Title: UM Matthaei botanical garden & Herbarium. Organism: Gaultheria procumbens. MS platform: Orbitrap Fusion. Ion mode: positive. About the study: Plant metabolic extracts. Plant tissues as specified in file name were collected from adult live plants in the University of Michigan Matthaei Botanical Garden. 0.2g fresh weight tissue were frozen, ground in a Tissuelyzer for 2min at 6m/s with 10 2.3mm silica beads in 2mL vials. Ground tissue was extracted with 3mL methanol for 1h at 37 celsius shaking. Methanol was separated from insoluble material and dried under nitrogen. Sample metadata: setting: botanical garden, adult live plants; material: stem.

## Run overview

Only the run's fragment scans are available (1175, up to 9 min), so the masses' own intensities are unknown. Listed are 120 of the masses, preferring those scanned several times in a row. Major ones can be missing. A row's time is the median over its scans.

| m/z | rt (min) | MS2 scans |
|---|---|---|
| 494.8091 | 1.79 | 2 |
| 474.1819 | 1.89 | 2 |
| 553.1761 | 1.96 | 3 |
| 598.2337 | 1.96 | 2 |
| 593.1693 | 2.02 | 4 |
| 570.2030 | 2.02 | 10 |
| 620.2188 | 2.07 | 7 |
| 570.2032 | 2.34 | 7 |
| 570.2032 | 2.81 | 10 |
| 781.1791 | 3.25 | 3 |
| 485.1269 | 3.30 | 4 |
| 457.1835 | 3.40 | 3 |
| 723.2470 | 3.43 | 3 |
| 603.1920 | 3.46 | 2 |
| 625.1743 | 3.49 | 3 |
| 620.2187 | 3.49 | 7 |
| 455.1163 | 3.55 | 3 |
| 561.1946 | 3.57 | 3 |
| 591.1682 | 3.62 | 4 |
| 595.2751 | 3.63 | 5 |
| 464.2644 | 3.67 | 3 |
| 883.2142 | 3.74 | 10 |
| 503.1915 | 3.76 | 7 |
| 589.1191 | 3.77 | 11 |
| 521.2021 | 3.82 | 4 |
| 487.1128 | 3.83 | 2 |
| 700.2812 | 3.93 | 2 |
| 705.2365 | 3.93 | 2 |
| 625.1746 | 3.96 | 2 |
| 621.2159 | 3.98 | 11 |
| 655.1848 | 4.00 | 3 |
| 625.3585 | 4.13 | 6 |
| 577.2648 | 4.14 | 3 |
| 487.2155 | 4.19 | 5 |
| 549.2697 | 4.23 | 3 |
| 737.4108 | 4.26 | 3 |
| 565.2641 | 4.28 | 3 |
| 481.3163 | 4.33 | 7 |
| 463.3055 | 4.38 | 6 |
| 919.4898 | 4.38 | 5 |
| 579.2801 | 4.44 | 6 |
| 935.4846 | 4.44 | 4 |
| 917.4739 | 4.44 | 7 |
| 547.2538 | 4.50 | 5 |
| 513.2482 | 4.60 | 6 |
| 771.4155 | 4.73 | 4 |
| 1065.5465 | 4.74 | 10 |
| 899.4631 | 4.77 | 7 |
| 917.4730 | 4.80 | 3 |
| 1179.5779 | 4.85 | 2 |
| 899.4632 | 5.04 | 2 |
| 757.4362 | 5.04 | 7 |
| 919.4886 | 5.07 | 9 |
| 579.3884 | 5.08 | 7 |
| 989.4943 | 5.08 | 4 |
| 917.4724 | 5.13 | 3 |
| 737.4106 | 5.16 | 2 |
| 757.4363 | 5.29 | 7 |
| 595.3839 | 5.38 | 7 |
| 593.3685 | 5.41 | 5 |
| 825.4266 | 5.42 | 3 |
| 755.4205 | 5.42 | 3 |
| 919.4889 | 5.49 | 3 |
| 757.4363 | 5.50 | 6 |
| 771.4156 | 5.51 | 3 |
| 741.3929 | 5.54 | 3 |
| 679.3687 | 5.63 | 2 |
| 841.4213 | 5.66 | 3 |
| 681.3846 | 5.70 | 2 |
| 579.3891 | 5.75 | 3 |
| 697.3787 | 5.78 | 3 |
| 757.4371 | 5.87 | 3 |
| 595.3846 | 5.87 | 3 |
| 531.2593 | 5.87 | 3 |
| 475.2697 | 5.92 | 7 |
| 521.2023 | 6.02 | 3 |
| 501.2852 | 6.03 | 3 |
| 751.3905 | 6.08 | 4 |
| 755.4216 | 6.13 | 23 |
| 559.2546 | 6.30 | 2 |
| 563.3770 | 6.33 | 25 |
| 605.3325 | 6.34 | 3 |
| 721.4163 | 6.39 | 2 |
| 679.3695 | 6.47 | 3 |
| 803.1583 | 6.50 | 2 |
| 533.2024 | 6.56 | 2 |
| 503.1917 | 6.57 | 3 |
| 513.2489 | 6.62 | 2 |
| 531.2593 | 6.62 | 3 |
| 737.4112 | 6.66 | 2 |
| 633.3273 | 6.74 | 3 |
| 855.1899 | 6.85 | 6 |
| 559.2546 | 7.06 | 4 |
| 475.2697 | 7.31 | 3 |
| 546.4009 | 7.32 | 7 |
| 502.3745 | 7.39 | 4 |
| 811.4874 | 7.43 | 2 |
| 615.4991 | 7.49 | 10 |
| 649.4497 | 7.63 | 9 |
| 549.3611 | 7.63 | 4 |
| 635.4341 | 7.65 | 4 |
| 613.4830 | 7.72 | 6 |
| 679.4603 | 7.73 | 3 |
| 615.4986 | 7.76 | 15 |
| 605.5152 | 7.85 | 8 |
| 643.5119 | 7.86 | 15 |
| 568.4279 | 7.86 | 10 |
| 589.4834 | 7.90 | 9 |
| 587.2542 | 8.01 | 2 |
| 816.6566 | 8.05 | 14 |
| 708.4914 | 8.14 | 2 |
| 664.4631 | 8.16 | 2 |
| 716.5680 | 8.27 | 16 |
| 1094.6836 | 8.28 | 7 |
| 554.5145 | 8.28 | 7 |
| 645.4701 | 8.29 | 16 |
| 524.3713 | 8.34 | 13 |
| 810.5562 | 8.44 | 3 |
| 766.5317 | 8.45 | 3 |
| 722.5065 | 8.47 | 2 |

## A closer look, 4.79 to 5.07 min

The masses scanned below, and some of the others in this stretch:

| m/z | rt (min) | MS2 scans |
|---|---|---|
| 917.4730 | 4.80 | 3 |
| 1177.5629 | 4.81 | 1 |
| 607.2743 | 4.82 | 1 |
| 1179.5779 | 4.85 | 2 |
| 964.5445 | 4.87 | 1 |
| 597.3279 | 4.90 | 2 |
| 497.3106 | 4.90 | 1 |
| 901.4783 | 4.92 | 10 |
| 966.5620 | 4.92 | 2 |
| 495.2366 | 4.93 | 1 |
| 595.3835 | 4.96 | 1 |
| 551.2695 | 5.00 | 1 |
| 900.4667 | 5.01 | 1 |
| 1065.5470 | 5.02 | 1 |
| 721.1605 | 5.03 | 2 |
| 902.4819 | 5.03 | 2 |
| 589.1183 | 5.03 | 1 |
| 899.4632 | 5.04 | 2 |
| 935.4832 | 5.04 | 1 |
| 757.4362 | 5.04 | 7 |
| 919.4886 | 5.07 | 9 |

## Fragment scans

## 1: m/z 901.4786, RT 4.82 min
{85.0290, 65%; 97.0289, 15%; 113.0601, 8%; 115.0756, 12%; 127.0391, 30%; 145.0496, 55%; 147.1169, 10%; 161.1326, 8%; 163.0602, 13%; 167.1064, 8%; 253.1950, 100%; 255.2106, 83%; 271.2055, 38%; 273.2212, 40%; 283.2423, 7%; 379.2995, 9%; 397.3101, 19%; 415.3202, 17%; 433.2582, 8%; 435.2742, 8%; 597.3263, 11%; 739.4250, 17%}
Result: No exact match. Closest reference: Protodeltonin, CC(CCC1(O)OC2CC3C4CC=C5CC(OC6OC(CO)C(OC7OC(CO)C(O)C(O)C7O)C(O)C6OC6OC(C)C(O)C(O)C6O)CCC5(C)C4CCC3(C)C2C1C)COC1OC(CO)C(O)C(O)C1O ([M+H-H2O]+ 1047.5371), shifted by -146.0579 (-C6H10O4). 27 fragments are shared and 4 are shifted. Ion formula C45H73O18+. Treat the relationship as a lead only.
Annotated peaks:
739.4250 C39H63O13+ loss of C6H10O5
597.3263 C31H49O11+
415.3202 C27H43O3+
397.3101 C27H41O2+
283.2423 C21H31+
273.2212 C19H29O+
271.2055 C19H27O+
255.2106 C19H27+
253.1950 C19H25+
167.1064 C10H15O2+
163.0602 C6H11O5+
161.1326 C12H17+
147.1169 C11H15+
145.0496 C6H9O4+
127.0391 C6H7O3+
115.0756 C6H11O2+
97.0289 C5H5O2+
85.0290 C4H5O2+

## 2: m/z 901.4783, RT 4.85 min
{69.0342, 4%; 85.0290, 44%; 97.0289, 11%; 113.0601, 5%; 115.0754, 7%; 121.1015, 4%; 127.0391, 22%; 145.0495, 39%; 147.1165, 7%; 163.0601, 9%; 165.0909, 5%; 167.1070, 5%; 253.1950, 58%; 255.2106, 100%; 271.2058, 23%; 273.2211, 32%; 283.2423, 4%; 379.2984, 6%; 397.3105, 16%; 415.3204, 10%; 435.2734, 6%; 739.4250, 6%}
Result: Composition C45H73O18+; not identified further. Confidence 1.00. Class: Steroids and steroid derivatives.
Annotated peaks:
739.4250 C39H63O13+ loss of C6H10O5
435.2734 C25H39O6+
415.3204 C27H43O3+
397.3105 C27H41O2+
379.2984 C27H39O+
283.2423 C21H31+
273.2211 C19H29O+
271.2058 C19H27O+
255.2106 C19H27+
253.1950 C19H25+
167.1070 C10H15O2+
165.0909 C10H13O2+
163.0601 C6H11O5+
147.1165 C11H15+
145.0495 C6H9O4+
127.0391 C6H7O3+
121.1015 C9H13+
115.0754 C6H11O2+
113.0601 C6H9O2+
97.0289 C5H5O2+
85.0290 C4H5O2+
69.0342 C4H5O+

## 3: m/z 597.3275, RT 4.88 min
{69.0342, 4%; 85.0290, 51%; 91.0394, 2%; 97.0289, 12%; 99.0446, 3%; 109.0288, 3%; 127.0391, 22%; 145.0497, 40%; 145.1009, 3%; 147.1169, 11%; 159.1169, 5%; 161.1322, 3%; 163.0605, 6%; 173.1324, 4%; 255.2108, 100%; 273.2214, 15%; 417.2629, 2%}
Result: Composition C31H49O11+; not identified further. Confidence 0.95.
Annotated peaks:
273.2214 C19H29O+
255.2108 C19H27+
173.1324 C13H17+
163.0605 C6H11O5+
159.1169 C12H15+
147.1169 C11H15+
145.0497 C6H9O4+
127.0391 C6H7O3+
97.0289 C5H5O2+
85.0290 C4H5O2+
69.0342 C4H5O+

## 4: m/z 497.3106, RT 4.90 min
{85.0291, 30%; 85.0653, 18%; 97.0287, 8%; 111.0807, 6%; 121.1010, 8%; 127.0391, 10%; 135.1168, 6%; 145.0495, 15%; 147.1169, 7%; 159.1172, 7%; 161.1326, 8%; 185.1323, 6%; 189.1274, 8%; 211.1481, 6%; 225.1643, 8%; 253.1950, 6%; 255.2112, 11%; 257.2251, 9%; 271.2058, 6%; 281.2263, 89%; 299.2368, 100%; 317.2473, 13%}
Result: C27H45O8+; most likely C27H44O8 as [M+H]+. No structure assigned. Confidence 0.84. Class: Steroids and steroid derivatives.
Annotated peaks:
317.2473 C21H33O2+ loss of C6H12O6
299.2368 C21H31O+ loss of C6H14O7
271.2058 C19H27O+
257.2251 C19H29+
255.2112 C19H27+
253.1950 C19H25+
225.1643 C17H21+
211.1481 C16H19+
189.1274 C13H17O+
185.1323 C14H17+
161.1326 C12H17+
159.1172 C12H15+
147.1169 C11H15+
145.0495 C6H9O4+
135.1168 C10H15+
127.0391 C6H7O3+
121.1010 C9H13+
111.0807 C7H11O+
97.0287 C5H5O2+
85.0653 C5H9O+
85.0291 C4H5O2+

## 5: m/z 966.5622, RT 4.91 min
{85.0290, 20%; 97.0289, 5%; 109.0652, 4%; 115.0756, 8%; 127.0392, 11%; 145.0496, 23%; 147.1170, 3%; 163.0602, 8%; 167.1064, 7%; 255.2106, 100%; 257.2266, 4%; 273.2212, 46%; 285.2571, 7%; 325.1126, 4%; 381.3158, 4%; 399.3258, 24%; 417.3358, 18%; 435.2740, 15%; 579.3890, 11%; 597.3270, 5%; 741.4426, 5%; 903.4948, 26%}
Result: C47H84NO19+; most likely C47H80O19 as [M+NH4]+. No structure assigned. Confidence 0.98. Class: Steroids and steroid derivatives.
Annotated peaks:
903.4948 C45H75O18+
741.4426 C39H65O13+
597.3270 C31H49O11+
579.3890 C33H55O8+
435.2740 C25H39O6+
417.3358 C27H45O3+
399.3258 C27H43O2+
381.3158 C27H41O+
285.2571 C21H33+
273.2212 C19H29O+
257.2266 C19H29+
255.2106 C19H27+
167.1064 C10H15O2+
163.0602 C6H11O5+
145.0496 C6H9O4+
127.0392 C6H7O3+
115.0756 C6H11O2+
109.0652 C7H9O+
97.0289 C5H5O2+
85.0290 C4H5O2+

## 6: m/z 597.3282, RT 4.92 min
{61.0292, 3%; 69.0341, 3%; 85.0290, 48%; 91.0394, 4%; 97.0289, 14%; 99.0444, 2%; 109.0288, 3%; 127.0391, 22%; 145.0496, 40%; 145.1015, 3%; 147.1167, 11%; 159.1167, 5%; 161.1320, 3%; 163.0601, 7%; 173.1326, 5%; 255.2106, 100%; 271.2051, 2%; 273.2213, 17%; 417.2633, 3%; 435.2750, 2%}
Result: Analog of Steviolbioside (C=C1CC23CCC4C(C)(C(=O)O)CCCC4(C)C2CCC1(OC1OC(CO)C(O)C(O)C1OC1OC(CO)C(O)C(O)C1O)C3); mass difference -46.0055, -CH2O2. 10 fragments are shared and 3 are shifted. Likely C31H48O11, observed as [M+H]+. Treat the relationship as a lead only.
Annotated peaks:
435.2750 C25H39O6+ loss of C6H10O5
273.2213 C19H29O+
255.2106 C19H27+
163.0601 C6H11O5+
145.0496 C6H9O4+
127.0391 C6H7O3+
109.0288 C6H5O2+
99.0444 C5H7O2+
97.0289 C5H5O2+
91.0394 C3H7O3+
85.0290 C4H5O2+
69.0341 C4H5O+
61.0292 C2H5O2+

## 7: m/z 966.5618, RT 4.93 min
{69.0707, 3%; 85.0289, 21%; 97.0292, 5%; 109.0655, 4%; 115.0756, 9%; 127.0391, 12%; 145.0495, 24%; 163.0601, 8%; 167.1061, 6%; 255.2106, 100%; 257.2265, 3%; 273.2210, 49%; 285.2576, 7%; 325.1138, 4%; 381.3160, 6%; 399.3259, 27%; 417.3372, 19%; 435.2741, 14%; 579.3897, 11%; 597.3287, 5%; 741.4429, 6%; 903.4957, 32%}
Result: C47H84NO19+; most likely C47H80O19 as [M+NH4]+. No structure assigned. Confidence 0.98. Class: Steroids and steroid derivatives.
Annotated peaks:
903.4957 C45H75O18+
741.4429 C39H65O13+
597.3287 C31H49O11+
579.3897 C33H55O8+
435.2741 C25H39O6+
417.3372 C27H45O3+
399.3259 C27H43O2+
381.3160 C27H41O+
285.2576 C21H33+
273.2210 C19H29O+
255.2106 C19H27+
167.1061 C10H15O2+
163.0601 C6H11O5+
145.0495 C6H9O4+
127.0391 C6H7O3+
115.0756 C6H11O2+
109.0655 C7H9O+
97.0292 C5H5O2+
85.0289 C4H5O2+

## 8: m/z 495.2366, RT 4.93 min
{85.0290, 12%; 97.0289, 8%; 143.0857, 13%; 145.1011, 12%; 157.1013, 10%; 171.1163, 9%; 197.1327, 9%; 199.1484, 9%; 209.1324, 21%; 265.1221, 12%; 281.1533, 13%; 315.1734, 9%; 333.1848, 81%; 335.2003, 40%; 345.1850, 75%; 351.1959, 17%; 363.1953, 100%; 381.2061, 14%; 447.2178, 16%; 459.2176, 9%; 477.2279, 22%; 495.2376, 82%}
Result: Ion formula probably C29H35O7+. Confidence 0.90.
Annotated peaks:
495.2376 C29H35O7+ precursor
477.2279 C29H33O6+ loss of H2O
459.2176 C29H31O5+ loss of 2 H2O
447.2178 C28H31O5+ loss of CH4O2
381.2061 C24H29O4+ loss of C5H6O3
363.1953 C24H27O3+ loss of C5H8O4
351.1959 C23H27O3+ loss of C6H8O4
345.1850 C24H25O2+ loss of C5H10O5
335.2003 C23H27O2+ loss of C6H8O5
333.1848 C23H25O2+ loss of C6H10O5
315.1734 C23H23O+ loss of C6H12O6
281.1533 C19H21O2+
265.1221 C18H17O2+
209.1324 C16H17+
199.1484 C15H19+
197.1327 C15H17+
171.1163 C13H15+
157.1013 C12H13+
145.1011 C11H13+
143.0857 C11H11+
97.0289 C5H5O2+
85.0290 C4H5O2+

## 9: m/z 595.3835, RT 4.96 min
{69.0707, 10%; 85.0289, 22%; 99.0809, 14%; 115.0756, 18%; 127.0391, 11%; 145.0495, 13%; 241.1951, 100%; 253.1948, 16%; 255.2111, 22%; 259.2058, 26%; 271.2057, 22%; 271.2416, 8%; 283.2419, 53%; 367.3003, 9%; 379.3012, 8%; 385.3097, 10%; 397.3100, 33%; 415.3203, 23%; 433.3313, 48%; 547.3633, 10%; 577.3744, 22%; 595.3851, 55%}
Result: C33H55O9+; most likely C33H54O9 as [M+H]+. No structure assigned. Confidence 0.95. Class: Steroids and steroid derivatives.
Annotated peaks:
595.3851 C33H55O9+ precursor
577.3744 C33H53O8+ loss of H2O
547.3633 C32H51O7+ loss of CH4O2
433.3313 C27H45O4+ loss of C6H10O5
415.3203 C27H43O3+ loss of C6H12O6
397.3100 C27H41O2+ loss of C6H14O7
385.3097 C26H41O2+
367.3003 C26H39O+
283.2419 C21H31+
271.2416 C20H31+
271.2057 C19H27O+
259.2058 C18H27O+
255.2111 C19H27+
253.1948 C19H25+
241.1951 C18H25+
145.0495 C6H9O4+
127.0391 C6H7O3+
115.0756 C6H11O2+
99.0809 C6H11O+
85.0289 C4H5O2+
69.0707 C5H9+

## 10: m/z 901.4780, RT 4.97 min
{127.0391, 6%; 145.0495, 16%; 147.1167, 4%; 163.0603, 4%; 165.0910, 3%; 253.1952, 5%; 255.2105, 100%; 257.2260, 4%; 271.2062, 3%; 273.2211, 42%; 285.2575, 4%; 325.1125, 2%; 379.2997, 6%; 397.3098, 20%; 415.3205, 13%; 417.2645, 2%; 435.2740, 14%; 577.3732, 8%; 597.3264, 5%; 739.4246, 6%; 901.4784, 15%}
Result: Composition C45H73O18+; not identified further. Confidence 1.00. Class: Steroids and steroid derivatives.
Structure candidates, most likely first:
C=C(CCC1=C(C)C2C(CC3C4CCC5CC(OC6OC(CO)C(O)C(O)C6OC6OC(CO)C(O)C(O)C6O)CCC5(C)C4CCC32C)O1)COC1OC(CO)C(O)C(O)C1O as [M+H]+, p=0.08
C=C(CCC1(O)OC2CC3C4CCC5CC(OC6OC(CO)C(OC7OC(CO)C(O)C(O)C7O)C(O)C6O)CCC5(C)C4CCC3(C)C2C1C)COC1OC(CO)C(O)C(O)C1O as [M+H-H2O]+, p=0.04
other, p=0.88
Annotated peaks:
901.4784 C45H73O18+ precursor
739.4246 C39H63O13+ loss of C6H10O5
597.3264 C31H49O11+
577.3732 C33H53O8+
435.2740 C25H39O6+
415.3205 C27H43O3+
397.3098 C27H41O2+
379.2997 C27H39O+
285.2575 C21H33+
273.2211 C19H29O+
255.2105 C19H27+
253.1952 C19H25+
163.0603 C6H11O5+
145.0495 C6H9O4+
127.0391 C6H7O3+

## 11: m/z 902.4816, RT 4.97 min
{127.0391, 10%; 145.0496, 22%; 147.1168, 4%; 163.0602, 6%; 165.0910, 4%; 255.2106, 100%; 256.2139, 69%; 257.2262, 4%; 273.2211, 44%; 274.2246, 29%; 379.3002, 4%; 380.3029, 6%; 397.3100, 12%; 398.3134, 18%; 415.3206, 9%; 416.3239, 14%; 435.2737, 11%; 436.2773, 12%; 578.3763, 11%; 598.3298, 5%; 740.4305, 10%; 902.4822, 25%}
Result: Composition C45H73O18+; not identified further. Confidence 0.98. Class: Steroids and steroid derivatives. What was isolated is the M+1 isotope of that ion.

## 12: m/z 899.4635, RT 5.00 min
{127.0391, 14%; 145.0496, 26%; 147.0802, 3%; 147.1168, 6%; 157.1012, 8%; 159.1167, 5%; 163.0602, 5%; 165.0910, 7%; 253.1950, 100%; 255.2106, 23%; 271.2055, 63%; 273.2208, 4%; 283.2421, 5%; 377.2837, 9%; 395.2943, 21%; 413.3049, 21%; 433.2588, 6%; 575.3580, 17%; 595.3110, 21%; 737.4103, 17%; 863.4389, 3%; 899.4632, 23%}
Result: Composition C45H71O18+; not identified further. Confidence 0.99. Class: Steroids and steroid derivatives.
Annotated peaks:
899.4632 C45H71O18+ precursor
737.4103 C39H61O13+ loss of C6H10O5
595.3110 C31H47O11+
575.3580 C33H51O8+
433.2588 C25H37O6+
413.3049 C27H41O3+
395.2943 C27H39O2+
377.2837 C27H37O+
283.2421 C21H31+
273.2208 C19H29O+
271.2055 C19H27O+
255.2106 C19H27+
253.1950 C19H25+
165.0910 C10H13O2+
163.0602 C6H11O5+
159.1167 C12H15+
157.1012 C12H13+
147.1168 C11H15+
145.0496 C6H9O4+
127.0391 C6H7O3+

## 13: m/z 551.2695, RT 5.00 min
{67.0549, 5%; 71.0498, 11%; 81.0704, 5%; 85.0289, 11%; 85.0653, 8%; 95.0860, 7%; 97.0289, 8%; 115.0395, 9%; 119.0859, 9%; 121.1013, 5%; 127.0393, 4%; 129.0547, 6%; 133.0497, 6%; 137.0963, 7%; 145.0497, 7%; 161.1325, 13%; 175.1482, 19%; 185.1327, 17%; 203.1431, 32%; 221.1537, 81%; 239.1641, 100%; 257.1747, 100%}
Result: Composition C25H43O13+; not identified further. Confidence 0.98.
Annotated peaks:
257.1747 C14H25O4+
239.1641 C14H23O3+
221.1537 C14H21O2+
203.1431 C14H19O+
185.1327 C14H17+
175.1482 C13H19+
161.1325 C12H17+
145.0497 C6H9O4+
137.0963 C9H13O+
133.0497 C5H9O4+
129.0547 C6H9O3+
127.0393 C6H7O3+
121.1013 C9H13+
119.0859 C9H11+
115.0395 C5H7O3+
97.0289 C5H5O2+
95.0860 C7H11+
85.0653 C5H9O+
85.0289 C4H5O2+
81.0704 C6H9+
71.0498 C4H7O+
67.0549 C5H7+

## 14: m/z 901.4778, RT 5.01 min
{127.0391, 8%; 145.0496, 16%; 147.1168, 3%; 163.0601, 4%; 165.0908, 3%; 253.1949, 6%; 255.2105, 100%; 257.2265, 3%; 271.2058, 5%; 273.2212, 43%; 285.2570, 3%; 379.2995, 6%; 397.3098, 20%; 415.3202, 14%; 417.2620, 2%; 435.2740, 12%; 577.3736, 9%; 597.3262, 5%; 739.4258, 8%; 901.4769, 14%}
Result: Composition C45H73O18+; not identified further. Confidence 1.00. Class: Steroids and steroid derivatives.
Structure candidates, most likely first:
C=C(CCC1=C(C)C2C(CC3C4CCC5CC(OC6OC(CO)C(O)C(O)C6OC6OC(CO)C(O)C(O)C6O)CCC5(C)C4CCC32C)O1)COC1OC(CO)C(O)C(O)C1O as [M+H]+, p=0.08
C=C(CCC1(O)OC2CC3C4CCC5CC(OC6OC(CO)C(OC7OC(CO)C(O)C(O)C7O)C(O)C6O)CCC5(C)C4CCC3(C)C2C1C)COC1OC(CO)C(O)C(O)C1O as [M+H-H2O]+, p=0.04
other, p=0.88
Annotated peaks:
901.4769 C45H73O18+ precursor
739.4258 C39H63O13+ loss of C6H10O5
597.3262 C31H49O11+
577.3736 C33H53O8+
435.2740 C25H39O6+
415.3202 C27H43O3+
397.3098 C27H41O2+
379.2995 C27H39O+
273.2212 C19H29O+
271.2058 C19H27O+
255.2105 C19H27+
253.1949 C19H25+
163.0601 C6H11O5+
145.0496 C6H9O4+
127.0391 C6H7O3+

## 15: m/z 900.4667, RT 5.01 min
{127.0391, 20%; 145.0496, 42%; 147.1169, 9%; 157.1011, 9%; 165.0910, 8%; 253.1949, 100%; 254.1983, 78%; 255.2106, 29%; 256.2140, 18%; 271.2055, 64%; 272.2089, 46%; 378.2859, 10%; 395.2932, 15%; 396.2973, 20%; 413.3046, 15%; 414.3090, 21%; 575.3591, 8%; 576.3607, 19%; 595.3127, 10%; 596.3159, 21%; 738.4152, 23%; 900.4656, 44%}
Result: C45H71O18+; most likely C45H72O19 as [M+H-H2O]+. No structure assigned. Confidence 0.76. Class: Steroids and steroid derivatives. What was isolated is the M+1 isotope of that ion.

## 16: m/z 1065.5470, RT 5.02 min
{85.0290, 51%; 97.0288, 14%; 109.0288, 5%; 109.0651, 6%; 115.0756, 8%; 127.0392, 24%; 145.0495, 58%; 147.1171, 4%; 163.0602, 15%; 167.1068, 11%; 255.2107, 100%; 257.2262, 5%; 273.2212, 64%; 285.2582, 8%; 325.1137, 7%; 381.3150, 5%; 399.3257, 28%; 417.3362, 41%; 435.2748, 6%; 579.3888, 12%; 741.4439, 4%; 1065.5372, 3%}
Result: Level 3: related to the [M+H]+ ion of Shatavarin I, CC(CCC1(O)OC2CC3C4CCC5CC(OC6OC(CO)C(OC7OC(C)C(O)C(O)C7O)C(O)C6OC6OC(CO)C(O)C(O)C6O)CCC5(C)C4CCC3(C)C2C1C)COC1OC(CO)C(O)C(O)C1O, with -H2 (-2.0157 Da). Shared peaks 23, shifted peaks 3. That gives C51H84O23 ([M+H]+). The scaffold is a hypothesis.
Annotated peaks:
1065.5372 C51H85O23+ precursor
417.3362 C27H45O3+
399.3257 C27H43O2+
285.2582 C21H33+
273.2212 C19H29O+
255.2107 C19H27+
167.1068 C10H15O2+
163.0602 C6H11O5+
147.1171 C11H15+
145.0495 C6H9O4+
127.0392 C6H7O3+
115.0756 C6H11O2+
109.0651 C7H9O+
109.0288 C6H5O2+
97.0288 C5H5O2+
85.0290 C4H5O2+

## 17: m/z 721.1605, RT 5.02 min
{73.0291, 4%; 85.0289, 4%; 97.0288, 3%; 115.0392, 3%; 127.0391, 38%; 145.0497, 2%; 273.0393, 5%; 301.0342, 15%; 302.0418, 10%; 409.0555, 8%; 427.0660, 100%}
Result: Ranked ion formulas (unconfirmed): C32H33O19+, score 0.89. Top candidate: [M+H]+ of C32H32O19. Under C32H33O19+: assigned product ions: 427.0660 C21H15O10+, 409.0555 C21H13O9+, 301.0342 C15H9O7+, 273.0393 C14H9O6+, 127.0391 C6H7O3+, 85.0289 C4H5O2+. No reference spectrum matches.

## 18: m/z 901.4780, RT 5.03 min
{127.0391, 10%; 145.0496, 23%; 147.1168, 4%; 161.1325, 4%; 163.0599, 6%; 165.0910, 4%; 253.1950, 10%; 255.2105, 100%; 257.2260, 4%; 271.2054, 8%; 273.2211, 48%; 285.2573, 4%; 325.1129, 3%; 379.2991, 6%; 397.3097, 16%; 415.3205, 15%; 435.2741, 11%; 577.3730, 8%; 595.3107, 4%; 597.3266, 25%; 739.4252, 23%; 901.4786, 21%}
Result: Composition C45H73O18+; not identified further. Confidence 1.00. Class: Steroids and steroid derivatives.
Structure candidates, most likely first:
C=C(CCC1=C(C)C2C(CC3C4CCC5CC(OC6OC(CO)C(O)C(O)C6OC6OC(CO)C(O)C(O)C6O)CCC5(C)C4CCC32C)O1)COC1OC(CO)C(O)C(O)C1O as [M+H]+, p=0.08
C=C(CCC1(O)OC2CC3C4CCC5CC(OC6OC(CO)C(OC7OC(CO)C(O)C(O)C7O)C(O)C6O)CCC5(C)C4CCC3(C)C2C1C)COC1OC(CO)C(O)C(O)C1O as [M+H-H2O]+, p=0.04
other, p=0.88
Annotated peaks:
901.4786 C45H73O18+ precursor
739.4252 C39H63O13+ loss of C6H10O5
597.3266 C31H49O11+
577.3730 C33H53O8+
435.2741 C25H39O6+
415.3205 C27H43O3+
397.3097 C27H41O2+
379.2991 C27H39O+
285.2573 C21H33+
273.2211 C19H29O+
271.2054 C19H27O+
255.2105 C19H27+
253.1950 C19H25+
163.0599 C6H11O5+
161.1325 C12H17+
147.1168 C11H15+
145.0496 C6H9O4+
127.0391 C6H7O3+

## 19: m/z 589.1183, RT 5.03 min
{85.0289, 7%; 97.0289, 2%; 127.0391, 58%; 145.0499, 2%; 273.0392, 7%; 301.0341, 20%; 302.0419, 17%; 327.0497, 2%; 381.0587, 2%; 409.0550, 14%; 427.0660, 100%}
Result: Ion formula probably C27H25O15+. Confidence 0.79. Class: Flavonoids.
Annotated peaks:
427.0660 C21H15O10+ loss of C6H10O5
409.0550 C21H13O9+ loss of C6H12O6
302.0419 C15H10O7+•
301.0341 C15H9O7+
273.0392 C14H9O6+
127.0391 C6H7O3+
85.0289 C4H5O2+

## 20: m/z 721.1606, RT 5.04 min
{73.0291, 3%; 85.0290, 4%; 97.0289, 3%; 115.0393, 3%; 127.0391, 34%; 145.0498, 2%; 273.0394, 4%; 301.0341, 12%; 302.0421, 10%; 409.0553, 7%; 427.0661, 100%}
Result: Best formula C32H32O19 as [M+H]+; not identified further.
Annotated peaks:
427.0661 C21H15O10+
409.0553 C21H13O9+
301.0341 C15H9O7+
273.0394 C14H9O6+
127.0391 C6H7O3+

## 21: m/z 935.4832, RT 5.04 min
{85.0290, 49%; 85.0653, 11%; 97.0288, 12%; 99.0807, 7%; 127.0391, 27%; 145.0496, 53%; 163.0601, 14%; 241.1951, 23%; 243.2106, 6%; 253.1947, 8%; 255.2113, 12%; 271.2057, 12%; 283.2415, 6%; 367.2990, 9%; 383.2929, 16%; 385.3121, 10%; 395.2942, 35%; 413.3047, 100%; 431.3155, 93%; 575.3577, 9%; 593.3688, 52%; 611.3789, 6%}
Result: C45H75O20+; most likely C45H74O20 as [M+H]+. No structure assigned. Confidence 0.96. Class: Steroids and steroid derivatives.
Annotated peaks:
611.3789 C33H55O10+
593.3688 C33H53O9+
575.3577 C33H51O8+
431.3155 C27H43O4+
413.3047 C27H41O3+
395.2942 C27H39O2+
385.3121 C26H41O2+
383.2929 C26H39O2+
367.2990 C26H39O+
283.2415 C21H31+
271.2057 C19H27O+
255.2113 C19H27+
253.1947 C19H25+
243.2106 C18H27+
241.1951 C18H25+
163.0601 C6H11O5+
145.0496 C6H9O4+
127.0391 C6H7O3+
99.0807 C6H11O+
97.0288 C5H5O2+
85.0653 C5H9O+
85.0290 C4H5O2+

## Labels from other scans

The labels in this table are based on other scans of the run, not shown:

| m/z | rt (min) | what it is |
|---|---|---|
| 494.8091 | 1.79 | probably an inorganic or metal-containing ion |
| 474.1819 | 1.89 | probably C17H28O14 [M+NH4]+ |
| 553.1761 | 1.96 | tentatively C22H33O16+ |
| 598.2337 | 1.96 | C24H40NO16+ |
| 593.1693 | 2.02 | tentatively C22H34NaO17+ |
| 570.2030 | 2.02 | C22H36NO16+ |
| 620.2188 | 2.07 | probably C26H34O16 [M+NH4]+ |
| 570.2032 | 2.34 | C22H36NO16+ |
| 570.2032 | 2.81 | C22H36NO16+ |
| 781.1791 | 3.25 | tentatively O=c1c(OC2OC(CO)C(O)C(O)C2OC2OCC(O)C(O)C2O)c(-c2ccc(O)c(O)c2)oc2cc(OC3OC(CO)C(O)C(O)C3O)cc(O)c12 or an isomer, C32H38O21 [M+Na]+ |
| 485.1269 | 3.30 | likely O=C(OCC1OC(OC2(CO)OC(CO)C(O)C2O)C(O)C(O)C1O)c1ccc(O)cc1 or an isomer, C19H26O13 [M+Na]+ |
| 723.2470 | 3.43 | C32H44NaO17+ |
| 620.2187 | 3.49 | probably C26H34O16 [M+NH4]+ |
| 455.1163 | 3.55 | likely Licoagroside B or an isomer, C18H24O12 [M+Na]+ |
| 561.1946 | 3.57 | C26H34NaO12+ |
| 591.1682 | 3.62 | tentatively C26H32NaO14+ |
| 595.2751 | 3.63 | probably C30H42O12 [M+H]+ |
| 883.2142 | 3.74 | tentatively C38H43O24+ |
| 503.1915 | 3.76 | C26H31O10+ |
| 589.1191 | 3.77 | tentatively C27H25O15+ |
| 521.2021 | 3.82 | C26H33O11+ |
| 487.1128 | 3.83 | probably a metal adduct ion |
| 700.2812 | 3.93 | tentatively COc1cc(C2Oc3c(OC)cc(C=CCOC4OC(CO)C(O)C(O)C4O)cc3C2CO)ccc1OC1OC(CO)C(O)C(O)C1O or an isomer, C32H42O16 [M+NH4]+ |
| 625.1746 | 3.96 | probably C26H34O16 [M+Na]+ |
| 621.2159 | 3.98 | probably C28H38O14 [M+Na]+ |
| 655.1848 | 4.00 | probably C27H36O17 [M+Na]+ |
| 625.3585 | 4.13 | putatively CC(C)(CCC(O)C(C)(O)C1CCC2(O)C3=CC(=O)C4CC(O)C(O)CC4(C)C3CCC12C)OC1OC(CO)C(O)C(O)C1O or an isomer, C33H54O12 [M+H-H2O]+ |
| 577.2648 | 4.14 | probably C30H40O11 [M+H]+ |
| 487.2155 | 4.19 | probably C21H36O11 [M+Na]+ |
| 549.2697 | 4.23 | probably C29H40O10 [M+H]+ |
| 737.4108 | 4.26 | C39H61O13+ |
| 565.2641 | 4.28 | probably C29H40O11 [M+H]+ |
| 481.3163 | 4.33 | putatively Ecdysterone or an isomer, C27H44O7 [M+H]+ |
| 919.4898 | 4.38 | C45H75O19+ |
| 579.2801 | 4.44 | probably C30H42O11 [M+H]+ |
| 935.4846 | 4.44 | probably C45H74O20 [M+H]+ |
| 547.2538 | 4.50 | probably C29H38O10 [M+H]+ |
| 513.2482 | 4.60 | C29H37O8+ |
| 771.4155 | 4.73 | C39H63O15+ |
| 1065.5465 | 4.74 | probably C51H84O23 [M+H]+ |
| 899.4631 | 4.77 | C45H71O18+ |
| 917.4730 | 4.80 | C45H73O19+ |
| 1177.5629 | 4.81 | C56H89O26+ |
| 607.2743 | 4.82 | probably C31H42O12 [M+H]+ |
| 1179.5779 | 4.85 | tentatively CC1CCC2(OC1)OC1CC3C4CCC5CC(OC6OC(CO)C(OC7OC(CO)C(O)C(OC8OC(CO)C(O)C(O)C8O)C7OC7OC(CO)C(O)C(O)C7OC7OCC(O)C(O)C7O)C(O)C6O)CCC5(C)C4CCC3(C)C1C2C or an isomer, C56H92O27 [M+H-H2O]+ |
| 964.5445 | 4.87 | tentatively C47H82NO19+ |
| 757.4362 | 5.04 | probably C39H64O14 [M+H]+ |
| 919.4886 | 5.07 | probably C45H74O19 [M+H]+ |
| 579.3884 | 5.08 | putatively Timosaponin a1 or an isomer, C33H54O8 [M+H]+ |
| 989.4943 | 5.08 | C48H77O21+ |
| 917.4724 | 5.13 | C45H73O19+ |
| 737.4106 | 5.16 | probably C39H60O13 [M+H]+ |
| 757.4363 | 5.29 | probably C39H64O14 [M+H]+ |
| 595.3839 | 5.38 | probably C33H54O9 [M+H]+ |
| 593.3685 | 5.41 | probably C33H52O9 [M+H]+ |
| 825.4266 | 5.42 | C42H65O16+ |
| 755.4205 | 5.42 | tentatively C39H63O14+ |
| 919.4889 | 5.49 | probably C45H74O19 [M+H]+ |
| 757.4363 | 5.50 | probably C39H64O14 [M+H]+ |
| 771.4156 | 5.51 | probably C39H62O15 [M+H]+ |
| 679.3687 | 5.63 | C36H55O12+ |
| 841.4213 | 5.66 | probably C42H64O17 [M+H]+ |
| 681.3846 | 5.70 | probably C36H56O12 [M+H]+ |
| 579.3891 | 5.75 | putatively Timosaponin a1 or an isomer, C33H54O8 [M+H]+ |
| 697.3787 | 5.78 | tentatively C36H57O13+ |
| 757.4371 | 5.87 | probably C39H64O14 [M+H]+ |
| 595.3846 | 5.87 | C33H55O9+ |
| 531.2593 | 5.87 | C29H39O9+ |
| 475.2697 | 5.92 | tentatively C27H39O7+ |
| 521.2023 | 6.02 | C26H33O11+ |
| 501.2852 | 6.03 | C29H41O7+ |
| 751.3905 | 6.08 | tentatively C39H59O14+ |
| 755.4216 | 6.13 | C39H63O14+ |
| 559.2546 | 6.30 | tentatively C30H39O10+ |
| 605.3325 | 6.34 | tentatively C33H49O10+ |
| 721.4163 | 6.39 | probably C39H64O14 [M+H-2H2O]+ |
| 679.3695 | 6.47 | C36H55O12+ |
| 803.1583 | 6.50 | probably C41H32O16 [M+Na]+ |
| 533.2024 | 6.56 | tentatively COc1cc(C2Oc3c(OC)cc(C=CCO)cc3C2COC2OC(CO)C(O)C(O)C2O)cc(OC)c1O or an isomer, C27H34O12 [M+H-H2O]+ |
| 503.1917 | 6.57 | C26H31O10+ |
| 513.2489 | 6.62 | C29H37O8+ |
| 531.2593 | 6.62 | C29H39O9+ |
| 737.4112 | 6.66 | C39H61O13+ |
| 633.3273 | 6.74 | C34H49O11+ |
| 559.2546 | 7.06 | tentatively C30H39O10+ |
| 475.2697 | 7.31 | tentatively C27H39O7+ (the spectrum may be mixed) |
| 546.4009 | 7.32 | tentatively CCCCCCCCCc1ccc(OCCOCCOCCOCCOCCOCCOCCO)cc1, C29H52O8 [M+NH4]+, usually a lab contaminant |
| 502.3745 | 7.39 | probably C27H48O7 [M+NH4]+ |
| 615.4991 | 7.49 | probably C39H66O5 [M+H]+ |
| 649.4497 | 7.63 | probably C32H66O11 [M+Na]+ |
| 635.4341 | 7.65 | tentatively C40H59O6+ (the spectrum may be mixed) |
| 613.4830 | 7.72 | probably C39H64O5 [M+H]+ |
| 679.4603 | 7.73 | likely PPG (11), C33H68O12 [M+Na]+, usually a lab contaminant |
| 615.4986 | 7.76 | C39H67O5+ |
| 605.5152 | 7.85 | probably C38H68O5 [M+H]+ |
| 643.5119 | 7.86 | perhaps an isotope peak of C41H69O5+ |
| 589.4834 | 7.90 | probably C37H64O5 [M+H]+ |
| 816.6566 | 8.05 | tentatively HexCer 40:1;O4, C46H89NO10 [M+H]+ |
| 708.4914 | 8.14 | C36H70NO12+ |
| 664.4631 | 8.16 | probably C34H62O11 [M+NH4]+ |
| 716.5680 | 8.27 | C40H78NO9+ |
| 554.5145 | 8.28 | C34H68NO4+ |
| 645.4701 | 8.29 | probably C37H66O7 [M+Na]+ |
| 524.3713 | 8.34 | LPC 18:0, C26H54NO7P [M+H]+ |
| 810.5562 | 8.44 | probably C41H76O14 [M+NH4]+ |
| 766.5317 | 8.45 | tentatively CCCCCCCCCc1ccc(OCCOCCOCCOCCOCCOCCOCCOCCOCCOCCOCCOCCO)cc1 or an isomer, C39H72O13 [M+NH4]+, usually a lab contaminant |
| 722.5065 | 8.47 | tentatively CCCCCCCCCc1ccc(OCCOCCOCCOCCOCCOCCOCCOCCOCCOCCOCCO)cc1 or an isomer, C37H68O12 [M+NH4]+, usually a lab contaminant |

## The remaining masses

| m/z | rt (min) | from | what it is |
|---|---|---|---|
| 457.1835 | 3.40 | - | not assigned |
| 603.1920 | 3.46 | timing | probably [M+H]+ of the molecule that gives 620.2187 (C26H34O16) |
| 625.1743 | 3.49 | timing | probably [M+Na]+ of the molecule that gives 620.2187 (C26H34O16) |
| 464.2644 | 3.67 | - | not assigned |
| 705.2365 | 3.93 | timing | probably [M+Na]+ of the molecule that gives 700.2812 (C32H42O16) |
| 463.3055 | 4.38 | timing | probably [M+H-H2O]+ of the molecule that gives 481.3163 (putatively Ecdysterone or an isomer) |
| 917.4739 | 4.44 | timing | probably [M+H-H2O]+ of the molecule that gives 935.4846 (C45H74O20) |
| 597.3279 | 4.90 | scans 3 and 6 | probably C31H48O11 [M+H]+ |
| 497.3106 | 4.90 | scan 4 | probably C27H44O8 [M+H]+ |
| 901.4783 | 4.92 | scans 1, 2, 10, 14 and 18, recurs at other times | C45H73O18+ (perhaps background, or a peak's tail) |
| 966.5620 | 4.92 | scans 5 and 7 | probably C47H80O19 [M+NH4]+ |
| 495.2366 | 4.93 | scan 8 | tentatively C29H35O7+ |
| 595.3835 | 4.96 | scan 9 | probably C33H54O9 [M+H]+ |
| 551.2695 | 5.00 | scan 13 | C25H43O13+ |
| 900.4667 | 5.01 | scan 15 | perhaps an isotope peak of C45H71O18+ |
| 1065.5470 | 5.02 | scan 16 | probably C51H84O23 [M+H]+ |
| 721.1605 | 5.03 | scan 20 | probably C32H32O19 [M+H]+ |
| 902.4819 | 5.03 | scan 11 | perhaps an isotope peak of C45H73O18+ |
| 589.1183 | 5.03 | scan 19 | tentatively C27H25O15+ |
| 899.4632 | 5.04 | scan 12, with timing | probably [M+H-2H2O]+ of the molecule that gives 935.4832 (C45H74O20) |
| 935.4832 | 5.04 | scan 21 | probably C45H74O20 [M+H]+ |
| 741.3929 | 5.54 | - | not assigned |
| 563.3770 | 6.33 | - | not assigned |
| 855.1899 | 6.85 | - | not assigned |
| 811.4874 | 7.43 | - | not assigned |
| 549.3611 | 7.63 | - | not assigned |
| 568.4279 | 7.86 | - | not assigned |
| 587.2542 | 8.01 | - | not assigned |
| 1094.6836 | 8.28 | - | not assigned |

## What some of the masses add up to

- At 3.49 min, 3 masses probably come from one molecule, C26H34O16: 620.2187 [M+NH4]+, 603.1920 [M+H]+ and 625.1743 [M+Na]+.
- At 3.93 min, 2 masses probably come from one molecule, tentatively COc1cc(C2Oc3c(OC)cc(C=CCOC4OC(CO)C(O)C(O)C4O)cc3C2CO)ccc1OC1OC(CO)C(O)C(O)C1O or an isomer (C32H42O16): 700.2812 [M+NH4]+ and 705.2365 [M+Na]+.
- At 4.33 min, 2 masses probably come from one molecule, putatively Ecdysterone or an isomer (C27H44O7): 481.3163 [M+H]+ and 463.3055 [M+H-H2O]+.
- At 4.44 min, 2 masses probably come from one molecule, C45H74O20: 935.4846 [M+H]+ and 917.4739 [M+H-H2O]+.
- At 5.04 min, 2 masses probably come from one molecule, C45H74O20: 935.4832 [M+H]+ and 899.4632 [M+H-2H2O]+.